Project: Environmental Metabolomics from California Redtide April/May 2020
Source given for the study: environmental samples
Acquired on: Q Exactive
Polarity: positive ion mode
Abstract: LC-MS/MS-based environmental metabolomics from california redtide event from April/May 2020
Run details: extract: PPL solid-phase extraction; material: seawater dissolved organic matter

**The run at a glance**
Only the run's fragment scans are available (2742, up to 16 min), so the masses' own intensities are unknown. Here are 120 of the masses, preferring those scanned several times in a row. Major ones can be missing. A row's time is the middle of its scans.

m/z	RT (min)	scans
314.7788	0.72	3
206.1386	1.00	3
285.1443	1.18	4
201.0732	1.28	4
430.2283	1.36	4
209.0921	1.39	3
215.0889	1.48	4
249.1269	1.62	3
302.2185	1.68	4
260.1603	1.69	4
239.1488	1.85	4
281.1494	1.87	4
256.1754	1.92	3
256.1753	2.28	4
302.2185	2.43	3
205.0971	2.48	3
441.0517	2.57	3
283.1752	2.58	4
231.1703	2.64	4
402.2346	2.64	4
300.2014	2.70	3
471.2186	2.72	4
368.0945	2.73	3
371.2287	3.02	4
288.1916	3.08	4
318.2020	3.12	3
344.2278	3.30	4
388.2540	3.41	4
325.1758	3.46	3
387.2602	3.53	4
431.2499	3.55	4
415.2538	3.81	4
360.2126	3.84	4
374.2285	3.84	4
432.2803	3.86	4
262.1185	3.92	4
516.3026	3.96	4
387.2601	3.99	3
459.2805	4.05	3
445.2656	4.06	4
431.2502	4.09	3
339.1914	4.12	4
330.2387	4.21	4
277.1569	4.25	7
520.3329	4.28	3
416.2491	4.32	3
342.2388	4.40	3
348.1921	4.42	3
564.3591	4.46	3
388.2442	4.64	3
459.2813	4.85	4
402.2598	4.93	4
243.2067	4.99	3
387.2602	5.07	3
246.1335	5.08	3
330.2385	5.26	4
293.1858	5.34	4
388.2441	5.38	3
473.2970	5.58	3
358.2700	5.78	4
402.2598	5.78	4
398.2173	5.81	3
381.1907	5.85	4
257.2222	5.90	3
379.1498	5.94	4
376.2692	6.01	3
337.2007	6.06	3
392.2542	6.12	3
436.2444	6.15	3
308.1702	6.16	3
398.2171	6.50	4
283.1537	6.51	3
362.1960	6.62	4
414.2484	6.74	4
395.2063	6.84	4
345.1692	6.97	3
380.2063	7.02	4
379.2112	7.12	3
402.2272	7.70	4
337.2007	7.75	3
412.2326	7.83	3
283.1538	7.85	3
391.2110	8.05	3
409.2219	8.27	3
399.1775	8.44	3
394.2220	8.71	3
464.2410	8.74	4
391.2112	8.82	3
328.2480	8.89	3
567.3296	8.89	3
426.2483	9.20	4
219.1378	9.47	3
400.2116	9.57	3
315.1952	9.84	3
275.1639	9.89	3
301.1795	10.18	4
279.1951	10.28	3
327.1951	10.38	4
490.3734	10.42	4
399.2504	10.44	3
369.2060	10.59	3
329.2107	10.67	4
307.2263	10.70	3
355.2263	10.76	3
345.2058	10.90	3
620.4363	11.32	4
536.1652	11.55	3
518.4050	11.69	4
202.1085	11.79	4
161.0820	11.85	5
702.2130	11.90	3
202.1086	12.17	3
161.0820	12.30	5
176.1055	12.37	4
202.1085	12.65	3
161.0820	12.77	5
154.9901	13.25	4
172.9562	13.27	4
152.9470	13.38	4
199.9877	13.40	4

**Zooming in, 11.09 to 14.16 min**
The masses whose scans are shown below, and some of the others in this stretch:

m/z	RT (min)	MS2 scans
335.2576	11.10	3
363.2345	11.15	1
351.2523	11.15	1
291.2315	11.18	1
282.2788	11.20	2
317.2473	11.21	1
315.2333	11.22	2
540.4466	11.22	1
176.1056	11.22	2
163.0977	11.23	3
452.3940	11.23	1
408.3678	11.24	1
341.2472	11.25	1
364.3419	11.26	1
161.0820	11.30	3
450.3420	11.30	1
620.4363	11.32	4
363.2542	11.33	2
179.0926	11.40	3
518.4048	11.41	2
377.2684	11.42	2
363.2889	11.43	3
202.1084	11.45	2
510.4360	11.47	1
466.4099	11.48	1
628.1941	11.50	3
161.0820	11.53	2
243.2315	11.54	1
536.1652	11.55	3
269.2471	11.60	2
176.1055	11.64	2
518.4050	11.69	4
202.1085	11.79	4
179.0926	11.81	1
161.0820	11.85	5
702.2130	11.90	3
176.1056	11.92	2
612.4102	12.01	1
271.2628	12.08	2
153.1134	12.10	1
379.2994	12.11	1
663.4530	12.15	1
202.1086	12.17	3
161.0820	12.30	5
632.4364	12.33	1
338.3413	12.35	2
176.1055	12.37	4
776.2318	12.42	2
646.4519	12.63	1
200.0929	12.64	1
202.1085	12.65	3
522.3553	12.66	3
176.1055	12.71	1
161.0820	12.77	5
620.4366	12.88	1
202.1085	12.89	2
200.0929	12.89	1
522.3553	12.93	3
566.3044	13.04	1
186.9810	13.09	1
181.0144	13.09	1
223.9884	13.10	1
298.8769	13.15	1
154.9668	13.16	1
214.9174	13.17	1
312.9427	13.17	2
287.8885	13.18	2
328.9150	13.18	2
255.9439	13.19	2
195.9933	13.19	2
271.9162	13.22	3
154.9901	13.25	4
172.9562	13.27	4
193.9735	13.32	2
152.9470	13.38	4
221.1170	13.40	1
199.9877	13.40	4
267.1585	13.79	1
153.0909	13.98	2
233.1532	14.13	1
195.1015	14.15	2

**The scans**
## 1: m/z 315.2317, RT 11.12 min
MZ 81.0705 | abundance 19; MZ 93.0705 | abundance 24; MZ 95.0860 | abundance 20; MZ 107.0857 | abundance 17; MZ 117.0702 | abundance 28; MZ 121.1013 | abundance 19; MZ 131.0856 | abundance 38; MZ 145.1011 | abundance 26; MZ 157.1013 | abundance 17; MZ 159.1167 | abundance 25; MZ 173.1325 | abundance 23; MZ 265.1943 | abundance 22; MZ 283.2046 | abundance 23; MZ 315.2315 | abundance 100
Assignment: Ion formula C21H31O2+; adduct and structure open. Confidence 1.00.
Fragment ions: m/z 81.0705 C6H9+; m/z 93.0705 C7H9+; m/z 95.0860 C7H11+; m/z 107.0857 C8H11+; m/z 117.0702 C9H9+; m/z 157.1013 C12H13+; m/z 159.1167 C12H15+; m/z 173.1325 C13H17+; m/z 315.2315 C21H31O2+ precursor

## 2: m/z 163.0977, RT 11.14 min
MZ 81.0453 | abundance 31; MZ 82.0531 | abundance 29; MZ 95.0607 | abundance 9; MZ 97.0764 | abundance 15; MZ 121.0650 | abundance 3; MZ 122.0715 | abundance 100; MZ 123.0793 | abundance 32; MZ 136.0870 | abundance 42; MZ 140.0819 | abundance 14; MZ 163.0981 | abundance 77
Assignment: Ion formula C8H11N4+; adduct and structure open. Confidence 1.00.
Fragment ions: m/z 81.0453 C4H5N2+ loss of C4H6N2; m/z 95.0607 C5H7N2+ loss of C3H4N2; m/z 97.0764 C5H9N2+ loss of C3H2N2; m/z 122.0715 C6H8N3+ loss of C2H3N; m/z 136.0870 C7H10N3+ loss of HCN; m/z 163.0981 C8H11N4+ precursor

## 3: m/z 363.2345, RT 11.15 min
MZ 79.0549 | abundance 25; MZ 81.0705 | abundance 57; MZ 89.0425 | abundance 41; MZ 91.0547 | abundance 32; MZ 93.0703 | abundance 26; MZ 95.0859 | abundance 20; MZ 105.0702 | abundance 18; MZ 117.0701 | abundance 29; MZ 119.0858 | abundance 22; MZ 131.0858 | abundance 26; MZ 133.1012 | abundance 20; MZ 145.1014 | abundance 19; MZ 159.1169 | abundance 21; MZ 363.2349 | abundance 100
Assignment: By mass alone: 159.1169 C12H15+, 119.0858 C9H11+, 117.0701 C9H9+, 105.0702 C8H9+, 95.0859 C7H11+, 93.0703 C7H9+, 91.0547 C7H7+.

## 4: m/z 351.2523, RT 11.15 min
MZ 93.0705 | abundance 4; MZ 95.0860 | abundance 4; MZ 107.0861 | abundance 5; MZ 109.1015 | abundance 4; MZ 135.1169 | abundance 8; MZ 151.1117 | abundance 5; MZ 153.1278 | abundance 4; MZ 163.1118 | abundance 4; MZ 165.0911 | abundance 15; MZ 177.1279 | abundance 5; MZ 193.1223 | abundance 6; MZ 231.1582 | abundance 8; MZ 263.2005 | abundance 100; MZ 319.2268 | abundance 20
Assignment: Likely formula C21H34O4 ([M+H]+, ion C21H35O4+). Confidence 0.90.
Fragment ions: m/z 93.0705 C7H9+; m/z 107.0861 C8H11+; m/z 135.1169 C10H15+; m/z 151.1117 C10H15O+; m/z 153.1278 C10H17O+; m/z 165.0911 C10H13O2+; m/z 177.1279 C12H17O+; m/z 193.1223 C12H17O2+; m/z 263.2005 C17H27O2+ loss of C4H8O2; m/z 319.2268 C20H31O3+ loss of CH4O

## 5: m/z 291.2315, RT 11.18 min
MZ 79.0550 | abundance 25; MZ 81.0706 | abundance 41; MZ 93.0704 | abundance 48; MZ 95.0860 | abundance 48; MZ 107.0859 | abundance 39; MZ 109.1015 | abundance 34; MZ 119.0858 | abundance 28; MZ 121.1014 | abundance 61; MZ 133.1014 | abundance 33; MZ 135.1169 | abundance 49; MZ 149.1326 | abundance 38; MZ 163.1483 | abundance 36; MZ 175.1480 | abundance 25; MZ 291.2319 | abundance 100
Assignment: Ion formula C19H31O2+; adduct and structure open. Confidence 1.00.
Fragment ions: m/z 79.0550 C6H7+; m/z 81.0706 C6H9+; m/z 93.0704 C7H9+; m/z 95.0860 C7H11+; m/z 107.0859 C8H11+; m/z 109.1015 C8H13+; m/z 119.0858 C9H11+; m/z 135.1169 C10H15+; m/z 149.1326 C11H17+; m/z 163.1483 C12H19+; m/z 175.1480 C13H19+; m/z 291.2319 C19H31O2+ precursor

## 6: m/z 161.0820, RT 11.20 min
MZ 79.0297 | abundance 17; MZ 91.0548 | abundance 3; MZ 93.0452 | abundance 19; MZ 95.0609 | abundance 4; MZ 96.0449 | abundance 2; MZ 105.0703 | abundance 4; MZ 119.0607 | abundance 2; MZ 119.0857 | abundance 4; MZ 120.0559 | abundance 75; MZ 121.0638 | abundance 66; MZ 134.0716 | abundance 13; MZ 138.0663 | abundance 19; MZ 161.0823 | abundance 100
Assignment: Ion formula C8H9N4+; adduct and structure open. Confidence 1.00.
Fragment ions: m/z 79.0297 C4H3N2+ loss of C4H6N2; m/z 93.0452 C5H5N2+ loss of C3H4N2; m/z 95.0609 C5H7N2+ loss of C3H2N2; m/z 120.0559 C6H6N3+ loss of C2H3N; m/z 121.0638 C6H7N3+•; m/z 134.0716 C7H8N3+ loss of HCN; m/z 161.0823 C8H9N4+ precursor

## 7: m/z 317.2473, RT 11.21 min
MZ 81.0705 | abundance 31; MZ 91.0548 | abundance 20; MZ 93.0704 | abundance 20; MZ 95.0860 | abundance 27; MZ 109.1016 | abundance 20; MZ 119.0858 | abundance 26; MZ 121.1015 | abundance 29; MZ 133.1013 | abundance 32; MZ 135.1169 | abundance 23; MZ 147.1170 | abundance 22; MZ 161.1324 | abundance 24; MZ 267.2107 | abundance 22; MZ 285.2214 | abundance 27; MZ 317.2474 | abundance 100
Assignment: Ion formula C21H33O2+; adduct and structure open. Confidence 1.00.
Fragment ions: m/z 81.0705 C6H9+; m/z 91.0548 C7H7+; m/z 93.0704 C7H9+; m/z 95.0860 C7H11+; m/z 109.1016 C8H13+; m/z 119.0858 C9H11+; m/z 135.1169 C10H15+; m/z 147.1170 C11H15+; m/z 161.1324 C12H17+; m/z 267.2107 C20H27+; m/z 285.2214 C20H29O+ loss of CH4O; m/z 317.2474 C21H33O2+ precursor

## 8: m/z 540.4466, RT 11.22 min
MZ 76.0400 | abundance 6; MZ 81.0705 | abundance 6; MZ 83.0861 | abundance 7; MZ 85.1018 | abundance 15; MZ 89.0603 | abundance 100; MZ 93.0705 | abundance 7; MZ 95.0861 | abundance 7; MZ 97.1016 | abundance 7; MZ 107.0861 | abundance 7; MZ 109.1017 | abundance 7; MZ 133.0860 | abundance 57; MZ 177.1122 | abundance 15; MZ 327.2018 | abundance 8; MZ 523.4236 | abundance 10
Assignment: Likely formula C28H58O8 ([M+NH4]+, ion C28H62NO8+). Confidence 0.94.
Fragment ions: m/z 81.0705 C6H9+; m/z 83.0861 C6H11+; m/z 85.1018 C6H13+; m/z 93.0705 C7H9+; m/z 95.0861 C7H11+; m/z 97.1016 C7H13+; m/z 107.0861 C8H11+; m/z 109.1017 C8H13+; m/z 327.2018 C14H31O8+
Possible structures for C28H58O8 [M+NH4]+ (probability): CCCCCCCCCCCCCCOCCOCCOCCOCCOCCOCCOCCO, p=0.52; other, p=0.48

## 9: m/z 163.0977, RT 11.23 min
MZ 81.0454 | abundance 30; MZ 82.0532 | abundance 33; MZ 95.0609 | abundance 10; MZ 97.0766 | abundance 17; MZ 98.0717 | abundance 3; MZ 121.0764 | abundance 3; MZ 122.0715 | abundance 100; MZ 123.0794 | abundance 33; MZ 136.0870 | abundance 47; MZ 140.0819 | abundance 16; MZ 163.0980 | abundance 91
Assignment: Ion formula C8H11N4+; adduct and structure open. Confidence 1.00.
Fragment ions: m/z 81.0454 C4H5N2+ loss of C4H6N2; m/z 95.0609 C5H7N2+ loss of C3H4N2; m/z 97.0766 C5H9N2+ loss of C3H2N2; m/z 122.0715 C6H8N3+ loss of C2H3N; m/z 136.0870 C7H10N3+ loss of HCN; m/z 163.0980 C8H11N4+ precursor

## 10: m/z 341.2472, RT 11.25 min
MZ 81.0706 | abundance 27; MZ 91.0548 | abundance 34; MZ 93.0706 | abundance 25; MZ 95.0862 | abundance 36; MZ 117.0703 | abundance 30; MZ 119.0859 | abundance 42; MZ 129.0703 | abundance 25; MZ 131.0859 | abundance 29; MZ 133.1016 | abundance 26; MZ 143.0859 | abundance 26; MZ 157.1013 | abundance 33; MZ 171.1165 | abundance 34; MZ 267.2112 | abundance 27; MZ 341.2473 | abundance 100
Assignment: Ion formula C23H33O2+; adduct and structure open. Confidence 1.00.
Fragment ions: m/z 81.0706 C6H9+; m/z 91.0548 C7H7+; m/z 93.0706 C7H9+; m/z 95.0862 C7H11+; m/z 117.0703 C9H9+; m/z 119.0859 C9H11+; m/z 129.0703 C10H9+; m/z 143.0859 C11H11+; m/z 157.1013 C12H13+; m/z 171.1165 C13H15+; m/z 267.2112 C20H27+ loss of C3H6O2; m/z 341.2473 C23H33O2+ precursor

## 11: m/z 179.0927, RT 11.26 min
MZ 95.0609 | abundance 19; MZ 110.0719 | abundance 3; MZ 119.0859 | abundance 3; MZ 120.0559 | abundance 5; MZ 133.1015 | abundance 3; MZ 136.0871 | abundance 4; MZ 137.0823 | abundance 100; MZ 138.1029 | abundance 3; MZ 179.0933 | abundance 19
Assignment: Ion formula C8H11N4O+; adduct and structure open. Confidence 1.00.
Fragment ions: m/z 95.0609 C5H7N2+ loss of C3H4N2O; m/z 120.0559 C6H6N3+ loss of C2H5NO; m/z 137.0823 C6H9N4+ loss of C2H2O; m/z 179.0933 C8H11N4O+ precursor

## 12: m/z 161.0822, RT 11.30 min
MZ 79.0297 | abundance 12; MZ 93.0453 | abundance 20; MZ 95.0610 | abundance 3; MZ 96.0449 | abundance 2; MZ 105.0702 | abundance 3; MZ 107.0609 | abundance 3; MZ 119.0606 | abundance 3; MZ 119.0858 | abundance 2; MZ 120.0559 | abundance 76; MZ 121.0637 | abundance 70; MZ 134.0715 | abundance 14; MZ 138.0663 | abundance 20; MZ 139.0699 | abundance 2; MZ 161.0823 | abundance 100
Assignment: Ion formula C8H9N4+; adduct and structure open. Confidence 1.00.
Fragment ions: m/z 79.0297 C4H3N2+ loss of C4H6N2; m/z 93.0453 C5H5N2+ loss of C3H4N2; m/z 120.0559 C6H6N3+ loss of C2H3N; m/z 121.0637 C6H7N3+•; m/z 134.0715 C7H8N3+ loss of HCN; m/z 161.0823 C8H9N4+ precursor

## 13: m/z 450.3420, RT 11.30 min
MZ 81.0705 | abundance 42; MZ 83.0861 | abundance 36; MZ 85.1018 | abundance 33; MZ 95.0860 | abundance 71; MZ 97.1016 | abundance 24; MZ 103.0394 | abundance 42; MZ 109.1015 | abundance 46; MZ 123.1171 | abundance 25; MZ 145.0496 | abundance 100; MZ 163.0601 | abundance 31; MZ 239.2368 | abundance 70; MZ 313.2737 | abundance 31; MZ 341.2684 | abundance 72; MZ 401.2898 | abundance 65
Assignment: Likely formula C23H44O7 ([M+NH4]+, ion C23H48NO7+). Confidence 0.99.
Fragment ions: m/z 81.0705 C6H9+; m/z 83.0861 C6H11+; m/z 85.1018 C6H13+; m/z 95.0860 C7H11+; m/z 97.1016 C7H13+; m/z 103.0394 C4H7O3+; m/z 109.1015 C8H13+; m/z 123.1171 C9H15+; m/z 145.0496 C6H9O4+; m/z 163.0601 C6H11O5+; m/z 239.2368 C16H31O+; m/z 313.2737 C19H37O3+; m/z 341.2684 C20H37O4+; m/z 401.2898 C22H41O6+

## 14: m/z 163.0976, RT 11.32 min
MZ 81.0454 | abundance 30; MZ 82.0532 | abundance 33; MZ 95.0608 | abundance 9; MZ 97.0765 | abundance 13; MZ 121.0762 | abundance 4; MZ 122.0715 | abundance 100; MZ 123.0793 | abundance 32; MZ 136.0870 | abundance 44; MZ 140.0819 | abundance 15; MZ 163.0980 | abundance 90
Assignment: Ion formula C8H11N4+; adduct and structure open. Confidence 1.00.
Fragment ions: m/z 81.0454 C4H5N2+ loss of C4H6N2; m/z 95.0608 C5H7N2+ loss of C3H4N2; m/z 97.0765 C5H9N2+ loss of C3H2N2; m/z 122.0715 C6H8N3+ loss of C2H3N; m/z 136.0870 C7H10N3+ loss of HCN; m/z 163.0980 C8H11N4+ precursor

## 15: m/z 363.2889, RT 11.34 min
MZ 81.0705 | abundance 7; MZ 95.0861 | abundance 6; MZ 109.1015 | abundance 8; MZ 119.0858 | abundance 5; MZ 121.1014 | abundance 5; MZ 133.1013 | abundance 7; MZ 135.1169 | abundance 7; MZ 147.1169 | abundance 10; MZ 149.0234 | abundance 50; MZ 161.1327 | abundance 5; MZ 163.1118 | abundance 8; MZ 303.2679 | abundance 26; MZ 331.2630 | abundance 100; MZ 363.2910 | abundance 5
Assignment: Ion formula C23H39O3+; adduct and structure open. Confidence 1.00.
Fragment ions: m/z 81.0705 C6H9+; m/z 95.0861 C7H11+; m/z 109.1015 C8H13+; m/z 119.0858 C9H11+; m/z 135.1169 C10H15+; m/z 147.1169 C11H15+; m/z 161.1327 C12H17+; m/z 163.1118 C11H15O+; m/z 303.2679 C21H35O+ loss of C2H4O2; m/z 331.2630 C22H35O2+ loss of CH4O; m/z 363.2910 C23H39O3+ precursor

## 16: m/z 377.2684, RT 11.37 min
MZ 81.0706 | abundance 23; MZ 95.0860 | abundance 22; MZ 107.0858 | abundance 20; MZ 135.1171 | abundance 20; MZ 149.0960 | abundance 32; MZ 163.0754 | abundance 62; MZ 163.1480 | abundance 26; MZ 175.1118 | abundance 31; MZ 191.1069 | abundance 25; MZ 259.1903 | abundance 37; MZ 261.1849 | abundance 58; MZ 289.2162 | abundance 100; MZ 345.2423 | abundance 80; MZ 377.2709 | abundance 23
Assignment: Likely formula C23H36O4 ([M+H]+, ion C23H37O4+). Confidence 0.96.
Fragment ions: m/z 81.0706 C6H9+; m/z 95.0860 C7H11+; m/z 107.0858 C8H11+; m/z 135.1171 C10H15+; m/z 163.0754 C10H11O2+; m/z 163.1480 C12H19+; m/z 175.1118 C12H15O+; m/z 191.1069 C12H15O2+; m/z 259.1903 C14H27O4+; m/z 261.1849 C17H25O2+; m/z 289.2162 C19H29O2+ loss of C4H8O2; m/z 345.2423 C22H33O3+ loss of CH4O; m/z 377.2709 C23H37O4+ precursor

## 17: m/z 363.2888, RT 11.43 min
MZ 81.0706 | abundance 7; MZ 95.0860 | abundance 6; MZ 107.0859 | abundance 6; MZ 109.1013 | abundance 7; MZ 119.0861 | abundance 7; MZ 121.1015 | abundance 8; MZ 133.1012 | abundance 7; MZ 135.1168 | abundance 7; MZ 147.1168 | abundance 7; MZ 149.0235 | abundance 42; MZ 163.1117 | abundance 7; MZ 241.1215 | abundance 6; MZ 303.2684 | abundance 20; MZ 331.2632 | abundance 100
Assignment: Ion formula C23H39O3+; adduct and structure open. Confidence 1.00.
Fragment ions: m/z 81.0706 C6H9+; m/z 95.0860 C7H11+; m/z 107.0859 C8H11+; m/z 109.1013 C8H13+; m/z 119.0861 C9H11+; m/z 135.1168 C10H15+; m/z 147.1168 C11H15+; m/z 163.1117 C11H15O+; m/z 303.2684 C21H35O+ loss of C2H4O2; m/z 331.2632 C22H35O2+ loss of CH4O

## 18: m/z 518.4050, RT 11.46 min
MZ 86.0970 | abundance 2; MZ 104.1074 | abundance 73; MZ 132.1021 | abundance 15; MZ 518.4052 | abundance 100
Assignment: Ion formula C28H56NO7+; adduct and structure open. Confidence 0.98.
Fragment ions: m/z 104.1074 C5H14NO+; m/z 132.1021 C6H14NO2+; m/z 518.4052 C28H56NO7+ precursor

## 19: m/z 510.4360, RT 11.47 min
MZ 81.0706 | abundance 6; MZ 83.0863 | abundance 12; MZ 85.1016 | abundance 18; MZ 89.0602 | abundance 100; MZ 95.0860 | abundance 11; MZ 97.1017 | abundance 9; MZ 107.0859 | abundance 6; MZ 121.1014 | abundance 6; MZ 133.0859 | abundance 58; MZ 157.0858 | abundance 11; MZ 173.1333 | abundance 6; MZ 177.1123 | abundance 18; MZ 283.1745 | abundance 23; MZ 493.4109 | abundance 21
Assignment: Likely formula C27H56O7 ([M+NH4]+, ion C27H60NO7+). Confidence 0.95.
Fragment ions: m/z 81.0706 C6H9+; m/z 83.0863 C6H11+; m/z 85.1016 C6H13+; m/z 95.0860 C7H11+; m/z 97.1017 C7H13+; m/z 107.0859 C8H11+; m/z 157.0858 C8H13O3+; m/z 173.1333 C13H17+; m/z 283.1745 C12H27O7+; m/z 493.4109 C27H57O7+ loss of NH3
Possible structures for C27H56O7 [M+NH4]+ (probability): CCCCCCCCCCCCCCCOCCOCCOCCOCCOCCOCCO, p=0.50; other, p=0.50

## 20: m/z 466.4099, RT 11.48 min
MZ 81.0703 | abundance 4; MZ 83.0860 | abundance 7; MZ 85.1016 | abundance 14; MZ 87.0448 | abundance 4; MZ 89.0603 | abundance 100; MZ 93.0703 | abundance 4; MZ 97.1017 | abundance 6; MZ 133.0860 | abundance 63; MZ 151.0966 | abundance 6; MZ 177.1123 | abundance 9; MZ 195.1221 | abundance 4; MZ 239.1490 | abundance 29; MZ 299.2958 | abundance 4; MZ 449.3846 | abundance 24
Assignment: Tentatively CCCCCCCCCCCCCCCOCCOCCOCCOCCOCCO or a related isomer (C25H52O6, [M+NH4]+). Confidence 0.53.
Fragment ions: m/z 83.0860 C6H11+; m/z 85.1016 C6H13+; m/z 93.0703 C7H9+; m/z 97.1017 C7H13+; m/z 151.0966 C6H15O4+; m/z 195.1221 C8H19O5+; m/z 239.1490 C10H23O6+; m/z 449.3846 C25H53O6+ loss of NH3

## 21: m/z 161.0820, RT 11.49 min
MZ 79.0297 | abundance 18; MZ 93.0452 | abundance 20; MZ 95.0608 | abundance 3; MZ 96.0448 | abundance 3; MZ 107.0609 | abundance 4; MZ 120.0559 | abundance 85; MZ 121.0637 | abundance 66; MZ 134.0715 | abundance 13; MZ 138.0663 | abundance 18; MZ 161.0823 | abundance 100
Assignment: Ion formula C8H9N4+; adduct and structure open. Confidence 1.00.
Fragment ions: m/z 79.0297 C4H3N2+ loss of C4H6N2; m/z 93.0452 C5H5N2+ loss of C3H4N2; m/z 107.0609 C6H7N2+ loss of C2H2N2; m/z 120.0559 C6H6N3+ loss of C2H3N; m/z 121.0637 C6H7N3+•; m/z 134.0715 C7H8N3+ loss of HCN; m/z 161.0823 C8H9N4+ precursor

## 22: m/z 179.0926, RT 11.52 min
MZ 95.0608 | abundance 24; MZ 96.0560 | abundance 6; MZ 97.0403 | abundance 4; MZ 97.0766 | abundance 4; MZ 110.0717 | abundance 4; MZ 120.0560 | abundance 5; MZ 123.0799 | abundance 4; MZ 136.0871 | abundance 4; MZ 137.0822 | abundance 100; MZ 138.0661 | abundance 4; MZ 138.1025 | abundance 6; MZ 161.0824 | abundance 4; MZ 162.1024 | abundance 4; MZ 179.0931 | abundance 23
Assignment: Ion formula C8H11N4O+; adduct and structure open. Confidence 1.00.
Fragment ions: m/z 95.0608 C5H7N2+ loss of C3H4N2O; m/z 96.0560 C4H6N3+ loss of C4H5NO; m/z 97.0403 C4H5N2O+ loss of C4H6N2; m/z 110.0717 C5H8N3+ loss of C3H3NO; m/z 120.0560 C6H6N3+ loss of C2H5NO; m/z 136.0871 C7H10N3+ loss of HNCO; m/z 137.0822 C6H9N4+ loss of C2H2O; m/z 161.0824 C8H9N4+ loss of H2O; m/z 179.0931 C8H11N4O+ precursor

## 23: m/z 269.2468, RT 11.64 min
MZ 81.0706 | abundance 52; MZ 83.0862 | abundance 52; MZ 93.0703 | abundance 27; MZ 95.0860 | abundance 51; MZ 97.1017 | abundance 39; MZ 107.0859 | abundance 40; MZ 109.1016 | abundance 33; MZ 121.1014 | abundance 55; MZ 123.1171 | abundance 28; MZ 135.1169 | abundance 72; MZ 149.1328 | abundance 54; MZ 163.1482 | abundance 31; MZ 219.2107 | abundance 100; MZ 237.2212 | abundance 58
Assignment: Ion formula C17H33O2+; adduct and structure open. Confidence 1.00.
Fragment ions: m/z 81.0706 C6H9+; m/z 83.0862 C6H11+; m/z 93.0703 C7H9+; m/z 95.0860 C7H11+; m/z 97.1017 C7H13+; m/z 107.0859 C8H11+; m/z 109.1016 C8H13+; m/z 123.1171 C9H15+; m/z 135.1169 C10H15+; m/z 219.2107 C16H27+; m/z 237.2212 C16H29O+ loss of CH4O
Possible structures for C17H34O3 [M+H-H2O]+ (probability): methyl 7-hydroxyhexadecanoate, CCCCCCCCCC(O)CCCCCC(=O)OC, p=0.07; methyl 10-hydroxyhexadecanoate, CCCCCCC(O)CCCCCCCCC(=O)OC, p=0.07; methyl 8-hydroxyhexadecanoate, CCCCCCCCC(O)CCCCCCC(=O)OC, p=0.06; methyl 6-hydroxyhexadecanoate, CCCCCCCCCCC(O)CCCCC(=O)OC, p=0.05; methyl 9-hydroxyhexadecanoate, CCCCCCCC(O)CCCCCCCC(=O)OC, p=0.03; other, p=0.72

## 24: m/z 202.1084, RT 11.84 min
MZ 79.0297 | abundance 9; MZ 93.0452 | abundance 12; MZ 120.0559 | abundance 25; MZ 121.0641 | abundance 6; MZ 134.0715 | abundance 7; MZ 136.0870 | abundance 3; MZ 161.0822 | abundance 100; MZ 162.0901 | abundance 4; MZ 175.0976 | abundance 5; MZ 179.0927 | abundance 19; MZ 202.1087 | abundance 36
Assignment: Ion formula C10H12N5+; adduct and structure open. Confidence 0.99.
Fragment ions: m/z 79.0297 C4H3N2+; m/z 93.0452 C5H5N2+; m/z 120.0559 C6H6N3+ loss of C4H6N2; m/z 134.0715 C7H8N3+ loss of C3H4N2; m/z 161.0822 C8H9N4+ loss of C2H3N; m/z 175.0976 C9H11N4+ loss of HCN; m/z 202.1087 C10H12N5+ precursor

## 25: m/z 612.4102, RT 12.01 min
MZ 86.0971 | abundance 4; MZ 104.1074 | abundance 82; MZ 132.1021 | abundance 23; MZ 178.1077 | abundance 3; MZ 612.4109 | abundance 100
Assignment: Candidate ion formulas, none certain: C33H58NO9+ 0.78. By mass alone: 132.1021 C6H14NO2+, 104.1074 C5H14NO+.

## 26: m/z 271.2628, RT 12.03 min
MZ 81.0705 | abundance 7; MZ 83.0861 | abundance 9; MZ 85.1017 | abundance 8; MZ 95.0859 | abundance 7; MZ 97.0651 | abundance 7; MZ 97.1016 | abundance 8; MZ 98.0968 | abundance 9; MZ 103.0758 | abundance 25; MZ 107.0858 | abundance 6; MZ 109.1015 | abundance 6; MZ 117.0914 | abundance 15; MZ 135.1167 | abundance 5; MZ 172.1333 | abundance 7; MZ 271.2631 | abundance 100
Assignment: Likely formula C17H34O2 ([M+H]+, ion C17H35O2+). Confidence 0.99.
Fragment ions: m/z 81.0705 C6H9+; m/z 83.0861 C6H11+; m/z 85.1017 C6H13+; m/z 95.0859 C7H11+; m/z 97.0651 C6H9O+; m/z 97.1016 C7H13+; m/z 103.0758 C5H11O2+; m/z 107.0858 C8H11+; m/z 109.1015 C8H13+; m/z 117.0914 C6H13O2+; m/z 135.1167 C10H15+; m/z 271.2631 C17H35O2+ precursor

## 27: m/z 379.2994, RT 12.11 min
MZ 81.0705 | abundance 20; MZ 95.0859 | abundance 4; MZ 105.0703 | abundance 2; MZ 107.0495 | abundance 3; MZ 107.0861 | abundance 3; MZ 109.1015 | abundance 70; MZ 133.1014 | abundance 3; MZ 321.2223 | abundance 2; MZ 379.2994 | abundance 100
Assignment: Ion formula C27H39O+; adduct and structure open. Confidence 0.95. Class: Steroids and steroid derivatives.
Fragment ions: m/z 81.0705 C6H9+; m/z 95.0859 C7H11+; m/z 107.0495 C7H7O+; m/z 109.1015 C8H13+; m/z 379.2994 C27H39O+ precursor

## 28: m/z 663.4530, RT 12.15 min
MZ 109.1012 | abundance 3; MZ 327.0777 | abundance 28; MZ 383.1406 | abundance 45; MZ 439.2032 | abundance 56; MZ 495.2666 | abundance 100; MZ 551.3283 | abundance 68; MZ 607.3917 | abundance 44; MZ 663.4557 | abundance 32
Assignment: Neutral formula C42H63O4P ([M+H]+); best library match Tris(2,4-di-tert-butylphenyl)phosphate, SMILES CC(C)(C)c1ccc(OP(=O)(Oc2ccc(C(C)(C)C)cc2C(C)(C)C)Oc2ccc(C(C)(C)C)cc2C(C)(C)C)c(C(C)(C)C)c1.
Fragment ions: m/z 383.1406 C22H24O4P+; m/z 439.2032 C26H32O4P+; m/z 495.2666 C30H40O4P+; m/z 551.3283 C34H48O4P+; m/z 607.3917 C38H56O4P+ loss of C4H8; m/z 663.4557 C42H64O4P+ precursor

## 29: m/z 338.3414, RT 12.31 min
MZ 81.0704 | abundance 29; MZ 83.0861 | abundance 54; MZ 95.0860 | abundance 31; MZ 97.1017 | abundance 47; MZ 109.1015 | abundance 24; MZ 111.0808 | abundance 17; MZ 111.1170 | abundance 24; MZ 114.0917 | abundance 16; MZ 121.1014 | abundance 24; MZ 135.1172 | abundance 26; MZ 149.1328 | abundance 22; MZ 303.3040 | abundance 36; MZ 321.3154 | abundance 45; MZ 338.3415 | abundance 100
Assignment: Likely formula C22H43NO ([M+H]+, ion C22H44NO+). Confidence 0.96.
Fragment ions: m/z 81.0704 C6H9+; m/z 83.0861 C6H11+; m/z 95.0860 C7H11+; m/z 97.1017 C7H13+; m/z 109.1015 C8H13+; m/z 111.0808 C7H11O+; m/z 111.1170 C8H15+; m/z 114.0917 C6H12NO+; m/z 135.1172 C10H15+; m/z 149.1328 C11H17+; m/z 303.3040 C22H39+ loss of H2O + NH3; m/z 321.3154 C22H41O+ loss of NH3; m/z 338.3415 C22H44NO+ precursor

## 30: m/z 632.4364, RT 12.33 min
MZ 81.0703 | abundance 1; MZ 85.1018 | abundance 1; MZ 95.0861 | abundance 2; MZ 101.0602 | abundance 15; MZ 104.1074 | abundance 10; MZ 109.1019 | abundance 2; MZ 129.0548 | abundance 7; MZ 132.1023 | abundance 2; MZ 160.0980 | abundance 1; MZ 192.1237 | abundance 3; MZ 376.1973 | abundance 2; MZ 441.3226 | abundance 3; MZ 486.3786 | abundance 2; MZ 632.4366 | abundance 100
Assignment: Candidate ion formulas, none certain: C33H62NO10+ 0.76. Assuming C33H62NO10+: assigned product ions: 486.3786 C27H52NO6+, 441.3226 C25H45O6+, 376.1973 C17H30NO8+, 192.1237 C8H18NO4+, 129.0548 C6H9O3+, 109.1019 C8H13+, 101.0602 C5H9O2+, 95.0861 C7H11+, 85.1018 C6H13+, 81.0703 C6H9+. Neutral losses: C6H10O4 to 486.3786.

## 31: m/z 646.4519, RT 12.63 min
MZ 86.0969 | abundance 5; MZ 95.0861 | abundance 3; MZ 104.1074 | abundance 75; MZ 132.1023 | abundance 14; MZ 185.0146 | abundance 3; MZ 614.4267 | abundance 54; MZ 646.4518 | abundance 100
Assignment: Candidate ion formulas, none certain: C34H64NO10+ 0.82. Assuming C34H64NO10+: fragment formulas: 614.4267 C33H60NO9+, 95.0861 C7H11+. Neutral losses: CH4O to 614.4267.

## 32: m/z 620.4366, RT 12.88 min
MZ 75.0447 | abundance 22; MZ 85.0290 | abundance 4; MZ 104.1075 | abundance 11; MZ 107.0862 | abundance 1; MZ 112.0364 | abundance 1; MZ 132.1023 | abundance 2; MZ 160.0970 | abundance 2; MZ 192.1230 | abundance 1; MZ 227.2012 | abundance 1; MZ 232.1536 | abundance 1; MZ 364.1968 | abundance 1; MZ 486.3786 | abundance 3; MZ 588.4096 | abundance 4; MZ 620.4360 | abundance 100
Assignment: By mass alone: 160.0970 C7H14NO3+, 132.1023 C6H14NO2+, 104.1075 C5H14NO+, 85.0290 C4H5O2+.

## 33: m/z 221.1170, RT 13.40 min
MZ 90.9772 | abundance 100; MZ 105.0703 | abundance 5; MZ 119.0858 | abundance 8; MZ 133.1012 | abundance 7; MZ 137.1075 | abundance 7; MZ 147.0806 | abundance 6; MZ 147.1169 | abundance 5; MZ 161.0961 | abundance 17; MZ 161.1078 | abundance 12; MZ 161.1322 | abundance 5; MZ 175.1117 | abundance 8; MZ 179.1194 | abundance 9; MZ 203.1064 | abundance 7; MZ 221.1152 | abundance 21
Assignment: Ion formula C13H17O3+; adduct and structure open. Some main peaks are unassigned, so the spectrum may be mixed.

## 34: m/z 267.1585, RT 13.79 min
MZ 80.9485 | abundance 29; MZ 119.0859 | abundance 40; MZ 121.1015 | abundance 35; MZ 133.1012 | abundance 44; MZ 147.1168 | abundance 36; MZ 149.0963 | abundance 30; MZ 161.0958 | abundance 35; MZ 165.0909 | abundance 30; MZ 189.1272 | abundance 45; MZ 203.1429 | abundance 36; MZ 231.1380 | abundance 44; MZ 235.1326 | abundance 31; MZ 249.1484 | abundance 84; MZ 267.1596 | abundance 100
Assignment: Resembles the [M+H]+ spectrum of parthenolide (C=C1C(=O)OC2C1CCC(C)=CCCC1(C)OC21, m/z 249.1485); the precursor differs by +H2O. Ion formula C15H23O4+. The scaffold is a hypothesis.
Fragment ions: m/z 119.0859 C9H11+; m/z 147.1168 C11H15+; m/z 161.0958 C11H13O+; m/z 165.0909 C10H13O2+; m/z 189.1272 C13H17O+ loss of C2H6O3; m/z 203.1429 C14H19O+ loss of CH2O2 + H2O; m/z 231.1380 C15H19O2+ loss of 2 H2O; m/z 249.1484 C15H21O3+ loss of H2O; m/z 267.1596 C15H23O4+ precursor

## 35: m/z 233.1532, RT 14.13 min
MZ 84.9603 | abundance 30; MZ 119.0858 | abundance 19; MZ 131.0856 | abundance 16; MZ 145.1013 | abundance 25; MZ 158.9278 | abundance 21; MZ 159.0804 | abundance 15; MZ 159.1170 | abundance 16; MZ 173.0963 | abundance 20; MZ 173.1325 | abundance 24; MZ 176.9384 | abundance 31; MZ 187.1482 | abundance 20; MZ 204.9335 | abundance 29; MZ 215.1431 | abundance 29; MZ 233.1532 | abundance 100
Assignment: Ion formula C15H21O2+; adduct and structure open. Confidence 1.00.
Fragment ions: m/z 119.0858 C9H11+; m/z 159.0804 C11H11O+ loss of C4H10O; m/z 159.1170 C12H15+ loss of C3H6O2; m/z 173.0963 C12H13O+ loss of C3H8O; m/z 173.1325 C13H17+ loss of C2H4O2; m/z 187.1482 C14H19+ loss of CH2O2; m/z 215.1431 C15H19O+ loss of H2O; m/z 233.1532 C15H21O2+ precursor

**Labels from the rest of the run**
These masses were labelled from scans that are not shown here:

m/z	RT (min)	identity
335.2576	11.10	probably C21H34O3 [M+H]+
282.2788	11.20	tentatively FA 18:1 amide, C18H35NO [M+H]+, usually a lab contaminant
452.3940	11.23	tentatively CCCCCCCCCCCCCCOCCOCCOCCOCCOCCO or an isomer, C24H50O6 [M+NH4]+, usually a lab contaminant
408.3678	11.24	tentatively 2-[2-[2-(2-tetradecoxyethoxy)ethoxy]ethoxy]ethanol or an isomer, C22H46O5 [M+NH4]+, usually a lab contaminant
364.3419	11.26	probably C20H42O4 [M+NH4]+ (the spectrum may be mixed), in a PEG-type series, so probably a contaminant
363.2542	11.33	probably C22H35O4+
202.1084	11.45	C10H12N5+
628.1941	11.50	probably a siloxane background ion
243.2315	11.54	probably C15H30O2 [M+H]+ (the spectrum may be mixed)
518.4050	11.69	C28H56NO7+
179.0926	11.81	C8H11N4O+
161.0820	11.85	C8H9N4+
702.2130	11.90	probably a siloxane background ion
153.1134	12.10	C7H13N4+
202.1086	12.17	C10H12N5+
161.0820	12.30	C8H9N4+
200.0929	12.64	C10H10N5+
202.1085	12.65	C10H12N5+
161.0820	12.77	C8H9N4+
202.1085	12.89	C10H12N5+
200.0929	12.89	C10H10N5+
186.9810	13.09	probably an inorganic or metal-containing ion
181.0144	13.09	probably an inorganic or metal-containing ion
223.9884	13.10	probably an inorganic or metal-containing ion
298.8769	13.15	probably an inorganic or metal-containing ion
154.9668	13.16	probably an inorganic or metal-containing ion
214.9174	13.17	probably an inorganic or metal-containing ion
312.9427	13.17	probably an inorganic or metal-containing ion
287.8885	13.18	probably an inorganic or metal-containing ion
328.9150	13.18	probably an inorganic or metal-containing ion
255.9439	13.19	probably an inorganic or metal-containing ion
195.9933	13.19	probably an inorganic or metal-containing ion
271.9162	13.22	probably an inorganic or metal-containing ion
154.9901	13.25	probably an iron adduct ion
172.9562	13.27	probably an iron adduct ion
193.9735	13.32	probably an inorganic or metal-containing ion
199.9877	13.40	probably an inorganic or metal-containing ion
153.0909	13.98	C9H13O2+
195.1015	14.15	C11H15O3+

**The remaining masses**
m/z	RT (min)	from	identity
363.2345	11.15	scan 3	unlabelled
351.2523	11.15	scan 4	probably C21H34O4 [M+H]+
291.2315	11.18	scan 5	C19H31O2+
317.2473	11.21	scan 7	C21H33O2+
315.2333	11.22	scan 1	C21H31O2+
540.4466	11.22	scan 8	probably C28H58O8 [M+NH4]+, in a PEG-type series, so probably a contaminant
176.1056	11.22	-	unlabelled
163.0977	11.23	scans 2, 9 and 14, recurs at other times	C8H11N4+ (perhaps background, or a peak's tail)
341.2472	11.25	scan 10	C23H33O2+
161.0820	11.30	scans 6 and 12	C8H9N4+
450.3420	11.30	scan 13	probably C23H44O7 [M+NH4]+
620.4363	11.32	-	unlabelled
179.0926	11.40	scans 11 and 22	C8H11N4O+
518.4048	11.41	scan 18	C28H56NO7+
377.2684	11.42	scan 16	probably C23H36O4 [M+H]+
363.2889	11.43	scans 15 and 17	C23H39O3+
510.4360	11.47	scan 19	probably C27H56O7 [M+NH4]+
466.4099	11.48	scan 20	tentatively CCCCCCCCCCCCCCCOCCOCCOCCOCCOCCO or an isomer, C25H52O6 [M+NH4]+, usually a lab contaminant
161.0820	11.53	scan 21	C8H9N4+
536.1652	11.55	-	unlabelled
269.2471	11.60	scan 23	C17H33O2+
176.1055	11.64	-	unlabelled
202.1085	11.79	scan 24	C10H12N5+
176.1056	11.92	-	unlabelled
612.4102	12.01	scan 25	unlabelled
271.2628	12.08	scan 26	probably C17H34O2 [M+H]+
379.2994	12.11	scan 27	C27H39O+
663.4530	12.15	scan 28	putatively Tris(2,4-di-tert-butylphenyl)phosphate, C42H63O4P [M+H]+, usually a lab contaminant
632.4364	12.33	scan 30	unlabelled
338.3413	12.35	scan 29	probably C22H43NO [M+H]+
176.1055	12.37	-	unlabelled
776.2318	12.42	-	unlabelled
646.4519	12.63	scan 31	unlabelled
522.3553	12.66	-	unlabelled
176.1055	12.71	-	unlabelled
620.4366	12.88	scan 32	unlabelled
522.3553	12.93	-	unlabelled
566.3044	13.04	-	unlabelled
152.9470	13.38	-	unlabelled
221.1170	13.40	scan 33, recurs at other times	probably C13H17O3+ (the spectrum may be mixed) (perhaps background, or a peak's tail)
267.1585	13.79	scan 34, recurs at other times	C15H23O4+ (perhaps background, or a peak's tail)
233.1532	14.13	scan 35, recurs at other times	C15H21O2+ (perhaps background, or a peak's tail)